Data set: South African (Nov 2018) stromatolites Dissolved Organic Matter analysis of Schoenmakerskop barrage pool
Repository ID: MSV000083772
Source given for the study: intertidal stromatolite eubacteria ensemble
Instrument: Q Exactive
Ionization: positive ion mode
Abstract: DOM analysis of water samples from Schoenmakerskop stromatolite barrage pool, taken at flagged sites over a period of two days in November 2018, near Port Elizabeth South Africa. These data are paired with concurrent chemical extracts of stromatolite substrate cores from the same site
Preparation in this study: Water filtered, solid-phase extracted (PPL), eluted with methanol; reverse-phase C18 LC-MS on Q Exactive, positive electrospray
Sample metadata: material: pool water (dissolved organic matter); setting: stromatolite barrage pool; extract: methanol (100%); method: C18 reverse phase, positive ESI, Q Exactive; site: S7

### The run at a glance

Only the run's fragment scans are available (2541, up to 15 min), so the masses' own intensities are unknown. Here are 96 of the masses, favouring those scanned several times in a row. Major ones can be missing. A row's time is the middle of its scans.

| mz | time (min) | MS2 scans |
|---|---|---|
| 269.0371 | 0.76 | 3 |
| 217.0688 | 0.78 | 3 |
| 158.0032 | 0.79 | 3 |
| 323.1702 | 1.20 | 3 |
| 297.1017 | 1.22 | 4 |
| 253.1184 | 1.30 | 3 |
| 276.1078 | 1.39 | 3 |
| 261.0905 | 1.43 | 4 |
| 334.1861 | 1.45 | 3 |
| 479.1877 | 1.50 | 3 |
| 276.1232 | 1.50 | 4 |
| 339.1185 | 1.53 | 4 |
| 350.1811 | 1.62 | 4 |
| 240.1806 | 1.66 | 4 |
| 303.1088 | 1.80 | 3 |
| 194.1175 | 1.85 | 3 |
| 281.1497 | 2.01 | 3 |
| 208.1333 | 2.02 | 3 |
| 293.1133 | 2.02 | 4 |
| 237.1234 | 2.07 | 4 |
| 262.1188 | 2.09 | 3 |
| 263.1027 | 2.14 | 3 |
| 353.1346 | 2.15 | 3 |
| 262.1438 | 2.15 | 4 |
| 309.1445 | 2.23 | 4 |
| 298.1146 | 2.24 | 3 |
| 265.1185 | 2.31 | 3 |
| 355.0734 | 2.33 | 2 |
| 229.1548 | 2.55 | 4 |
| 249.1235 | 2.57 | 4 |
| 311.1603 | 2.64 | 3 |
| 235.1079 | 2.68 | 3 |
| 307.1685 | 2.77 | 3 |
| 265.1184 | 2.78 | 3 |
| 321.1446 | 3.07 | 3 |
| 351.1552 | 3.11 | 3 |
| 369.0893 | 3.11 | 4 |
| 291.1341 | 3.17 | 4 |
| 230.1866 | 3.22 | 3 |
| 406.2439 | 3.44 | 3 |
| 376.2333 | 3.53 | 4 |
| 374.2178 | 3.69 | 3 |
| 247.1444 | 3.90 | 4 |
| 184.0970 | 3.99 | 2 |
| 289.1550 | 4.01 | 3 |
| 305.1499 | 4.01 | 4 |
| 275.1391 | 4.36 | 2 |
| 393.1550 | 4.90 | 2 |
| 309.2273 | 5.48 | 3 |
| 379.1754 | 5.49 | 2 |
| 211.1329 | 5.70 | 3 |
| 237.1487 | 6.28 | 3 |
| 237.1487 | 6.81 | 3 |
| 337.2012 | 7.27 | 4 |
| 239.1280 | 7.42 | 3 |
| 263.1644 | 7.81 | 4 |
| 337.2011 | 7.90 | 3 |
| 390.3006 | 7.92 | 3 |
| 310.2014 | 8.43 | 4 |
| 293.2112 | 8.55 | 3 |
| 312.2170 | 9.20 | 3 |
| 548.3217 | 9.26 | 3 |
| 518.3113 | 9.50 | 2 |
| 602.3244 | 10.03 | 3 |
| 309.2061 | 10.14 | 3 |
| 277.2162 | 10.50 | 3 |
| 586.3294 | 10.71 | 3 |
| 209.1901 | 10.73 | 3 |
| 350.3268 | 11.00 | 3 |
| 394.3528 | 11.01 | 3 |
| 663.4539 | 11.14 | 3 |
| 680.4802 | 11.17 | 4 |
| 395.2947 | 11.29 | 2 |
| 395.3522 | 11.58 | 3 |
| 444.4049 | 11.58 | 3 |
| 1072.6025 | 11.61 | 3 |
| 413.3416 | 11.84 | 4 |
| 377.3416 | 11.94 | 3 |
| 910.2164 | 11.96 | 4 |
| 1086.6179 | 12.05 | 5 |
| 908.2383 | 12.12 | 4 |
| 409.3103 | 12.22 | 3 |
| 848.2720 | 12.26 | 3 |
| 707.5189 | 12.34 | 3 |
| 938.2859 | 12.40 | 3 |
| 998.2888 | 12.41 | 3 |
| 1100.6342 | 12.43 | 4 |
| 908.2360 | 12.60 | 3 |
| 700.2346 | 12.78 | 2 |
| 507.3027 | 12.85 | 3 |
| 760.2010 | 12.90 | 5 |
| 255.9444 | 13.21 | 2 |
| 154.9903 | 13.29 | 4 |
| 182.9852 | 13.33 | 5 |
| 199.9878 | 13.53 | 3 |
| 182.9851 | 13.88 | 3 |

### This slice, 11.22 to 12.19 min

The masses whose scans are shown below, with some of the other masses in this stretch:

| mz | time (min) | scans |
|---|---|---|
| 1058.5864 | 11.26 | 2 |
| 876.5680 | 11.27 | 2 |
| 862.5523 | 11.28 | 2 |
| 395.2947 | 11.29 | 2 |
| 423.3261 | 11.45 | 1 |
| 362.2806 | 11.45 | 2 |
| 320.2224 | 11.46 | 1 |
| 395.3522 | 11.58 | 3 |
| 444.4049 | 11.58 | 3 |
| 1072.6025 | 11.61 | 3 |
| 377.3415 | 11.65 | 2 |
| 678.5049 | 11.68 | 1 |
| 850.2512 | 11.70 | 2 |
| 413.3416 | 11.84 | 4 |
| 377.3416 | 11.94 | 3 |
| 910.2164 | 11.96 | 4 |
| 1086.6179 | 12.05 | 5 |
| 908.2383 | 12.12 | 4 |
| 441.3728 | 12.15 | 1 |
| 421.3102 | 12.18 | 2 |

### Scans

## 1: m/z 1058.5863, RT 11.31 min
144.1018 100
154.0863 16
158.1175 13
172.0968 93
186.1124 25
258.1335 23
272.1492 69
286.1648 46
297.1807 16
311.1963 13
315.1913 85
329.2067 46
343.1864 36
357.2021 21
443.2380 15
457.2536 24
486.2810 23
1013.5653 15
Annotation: C49H84N7O18+; most likely C49H80N6O18 as [M+NH4]+. No structure assigned. Confidence 0.97.
Annotated peaks:
1013.5653: C48H81N6O17+ loss of CH3NO
357.2021: C17H29N2O6+
343.1864: C16H27N2O6+
329.2067: C16H29N2O5+
315.1913: C15H27N2O5+
311.1963: C16H27N2O4+
297.1807: C15H25N2O4+
286.1648: C14H24NO5+
272.1492: C13H22NO5+
258.1335: C12H20NO5+
186.1124: C9H16NO3+
172.0968: C8H14NO3+
158.1175: C8H16NO2+
154.0863: C8H12NO2+
144.1018: C7H14NO2+

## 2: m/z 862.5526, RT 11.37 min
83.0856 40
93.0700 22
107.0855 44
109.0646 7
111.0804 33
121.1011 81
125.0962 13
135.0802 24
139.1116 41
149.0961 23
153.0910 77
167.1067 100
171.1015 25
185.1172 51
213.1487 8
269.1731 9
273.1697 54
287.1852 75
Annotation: The ion is C44H80NO15+. Confidence 0.93.
Annotated peaks:
287.1852: C15H27O5+
273.1697: C14H25O5+
213.1487: C12H21O3+
185.1172: C10H17O3+
171.1015: C9H15O3+
167.1067: C10H15O2+
153.0910: C9H13O2+
149.0961: C10H13O+
139.1116: C9H15O+
125.0962: C8H13O+
111.0804: C7H11O+
109.0646: C7H9O+
107.0855: C8H11+
93.0700: C7H9+
83.0856: C6H11+

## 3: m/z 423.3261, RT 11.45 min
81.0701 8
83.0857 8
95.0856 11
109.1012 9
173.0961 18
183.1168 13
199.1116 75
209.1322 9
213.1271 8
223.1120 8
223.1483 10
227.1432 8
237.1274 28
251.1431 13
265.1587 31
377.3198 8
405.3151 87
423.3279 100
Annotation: The ion is C29H43O2+. Confidence 1.00.
Annotated peaks:
423.3279: C29H43O2+ precursor
405.3151: C29H41O+ loss of H2O
377.3198: C28H41+ loss of CH2O2
265.1587: C19H21O+
251.1431: C18H19O+
237.1274: C17H17O+
227.1432: C16H19O+
223.1483: C17H19+
223.1120: C16H15O+
213.1271: C15H17O+
209.1322: C16H17+
199.1116: C14H15O+
183.1168: C14H15+
173.0961: C12H13O+
109.1012: C8H13+
95.0856: C7H11+
83.0857: C6H11+
81.0701: C6H9+

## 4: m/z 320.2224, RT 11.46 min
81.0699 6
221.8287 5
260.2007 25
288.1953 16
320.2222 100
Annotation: C19H30NO3+; most likely C19H29NO3 as [M+H]+. No structure assigned. Confidence 0.89.
Annotated peaks:
320.2222: C19H30NO3+ precursor
288.1953: C18H26NO2+ loss of CH4O
260.2007: C17H26NO+ loss of C2H4O2
81.0699: C6H9+
Possible structures for C19H29NO3 [M+H]+ (probability):
0.18 methyl 2-benzamido-9-methyldecanoate, COC(=O)C(CCCCCCC(C)C)NC(=O)c1ccccc1
0.82 none of these

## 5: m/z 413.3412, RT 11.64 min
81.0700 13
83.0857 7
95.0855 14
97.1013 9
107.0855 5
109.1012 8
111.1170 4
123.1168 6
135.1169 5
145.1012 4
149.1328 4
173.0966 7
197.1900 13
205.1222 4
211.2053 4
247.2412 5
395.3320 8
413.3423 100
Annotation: The ion is C28H45O2+. Confidence 1.00.
Annotated peaks:
413.3423: C28H45O2+ precursor
247.2412: C18H31+
211.2053: C14H27O+
205.1222: C13H17O2+
197.1900: C13H25O+
173.0966: C12H13O+
149.1328: C11H17+
135.1169: C10H15+
123.1168: C9H15+
111.1170: C8H15+
109.1012: C8H13+
107.0855: C8H11+
97.1013: C7H13+
95.0855: C7H11+
83.0857: C6H11+
81.0700: C6H9+
Possible structures for C28H44O2 [M+H]+ (probability):
0.17 1alpha-hydroxyvitamin D2, C=C1C(=CC=C2CCCC3(C)C2CCC3C(C)C=CC(C)C(C)C)CC(O)CC1O
0.83 none of these

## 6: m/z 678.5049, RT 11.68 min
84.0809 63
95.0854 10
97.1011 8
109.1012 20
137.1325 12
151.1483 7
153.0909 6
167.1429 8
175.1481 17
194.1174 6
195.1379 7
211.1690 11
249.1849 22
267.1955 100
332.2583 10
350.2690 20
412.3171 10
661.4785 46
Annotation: Precursor ion composition C38H68N3O7+; no structure assigned.
Annotated peaks:
661.4785: C38H65N2O7+ loss of NH3
412.3171: C22H42N3O4+
350.2690: C21H36NO3+
332.2583: C21H34NO2+
267.1955: C16H27O3+
249.1849: C16H25O2+
211.1690: C13H23O2+
195.1379: C12H19O2+
194.1174: C11H16NO2+
175.1481: C13H19+
167.1429: C11H19O+
153.0909: C9H13O2+
151.1483: C11H19+
137.1325: C10H17+
109.1012: C8H13+
97.1011: C7H13+
95.0854: C7H11+
84.0809: C5H10N+

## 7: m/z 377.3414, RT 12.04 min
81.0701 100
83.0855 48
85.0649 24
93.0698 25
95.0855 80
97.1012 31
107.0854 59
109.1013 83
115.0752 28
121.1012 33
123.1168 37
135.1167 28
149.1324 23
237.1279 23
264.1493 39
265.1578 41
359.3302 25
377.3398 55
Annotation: Likely the lipid FA 25:3 (C25H44O2, [M+H]+). Confidence 0.72.
Annotated peaks:
377.3398: C25H45O2+ precursor
359.3302: C25H43O+ loss of H2O
149.1324: C11H17+
135.1167: C10H15+
123.1168: C9H15+
115.0752: C6H11O2+
109.1013: C8H13+
107.0854: C8H11+
97.1012: C7H13+
95.0855: C7H11+
93.0698: C7H9+
85.0649: C5H9O+
83.0855: C6H11+
81.0701: C6H9+

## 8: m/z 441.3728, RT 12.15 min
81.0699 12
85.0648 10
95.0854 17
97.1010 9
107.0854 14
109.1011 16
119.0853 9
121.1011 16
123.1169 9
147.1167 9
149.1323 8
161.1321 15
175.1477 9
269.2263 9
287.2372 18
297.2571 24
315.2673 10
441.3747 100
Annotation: C30H49O2+; most likely C30H48O2 as [M+H]+. No structure assigned. Confidence 0.92. Likely class: Prenol lipids.
Annotated peaks:
441.3747: C30H49O2+ precursor
315.2673: C22H35O+
297.2571: C22H33+
287.2372: C20H31O+
269.2263: C20H29+
175.1477: C13H19+
161.1321: C12H17+
149.1323: C11H17+
147.1167: C11H15+
123.1169: C9H15+
119.0853: C9H11+
109.1011: C8H13+
107.0854: C8H11+
97.1010: C7H13+
95.0854: C7H11+
85.0648: C5H9O+
81.0699: C6H9+
Possible structures for C30H48O2 [M+H]+ (probability):
0.28 11-oxo-beta-amyrin, CC1(C)CCC2(C)CCC3(C)C(=CC(=O)C4C5(C)CCC(O)C(C)(C)C5CCC43C)C2C1
0.17 11-oxo-alpha-amyrin, CC1CCC2(C)CCC3(C)C(=CC(=O)C4C5(C)CCC(O)C(C)(C)C5CCC43C)C2C1C
0.55 none of these

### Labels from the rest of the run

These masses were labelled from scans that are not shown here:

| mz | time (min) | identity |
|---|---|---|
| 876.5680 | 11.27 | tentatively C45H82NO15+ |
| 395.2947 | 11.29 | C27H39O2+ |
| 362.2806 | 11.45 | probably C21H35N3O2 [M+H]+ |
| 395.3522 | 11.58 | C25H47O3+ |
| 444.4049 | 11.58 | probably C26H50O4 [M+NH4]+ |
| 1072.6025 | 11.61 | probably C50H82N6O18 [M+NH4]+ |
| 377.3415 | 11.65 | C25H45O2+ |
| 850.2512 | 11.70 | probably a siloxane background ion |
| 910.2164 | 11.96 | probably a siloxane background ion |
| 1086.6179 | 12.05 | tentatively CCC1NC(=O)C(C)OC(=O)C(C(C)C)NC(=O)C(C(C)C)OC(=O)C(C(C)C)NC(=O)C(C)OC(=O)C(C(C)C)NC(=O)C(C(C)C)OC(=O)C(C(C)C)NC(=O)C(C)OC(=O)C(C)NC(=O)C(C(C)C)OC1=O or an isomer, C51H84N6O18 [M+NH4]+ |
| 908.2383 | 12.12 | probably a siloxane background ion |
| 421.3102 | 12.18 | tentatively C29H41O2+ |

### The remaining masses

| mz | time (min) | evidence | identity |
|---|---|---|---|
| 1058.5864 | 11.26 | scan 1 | probably C49H80N6O18 [M+NH4]+ |
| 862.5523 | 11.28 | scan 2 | C44H80NO15+ |
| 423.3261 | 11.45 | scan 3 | C29H43O2+ |
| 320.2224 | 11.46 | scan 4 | probably C19H29NO3 [M+H]+ |
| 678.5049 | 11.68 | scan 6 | C38H68N3O7+ |
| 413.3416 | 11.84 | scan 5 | C28H45O2+ |
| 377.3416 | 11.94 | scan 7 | likely FA 25:3, C25H44O2 [M+H]+ |
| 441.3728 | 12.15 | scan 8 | probably C30H48O2 [M+H]+ |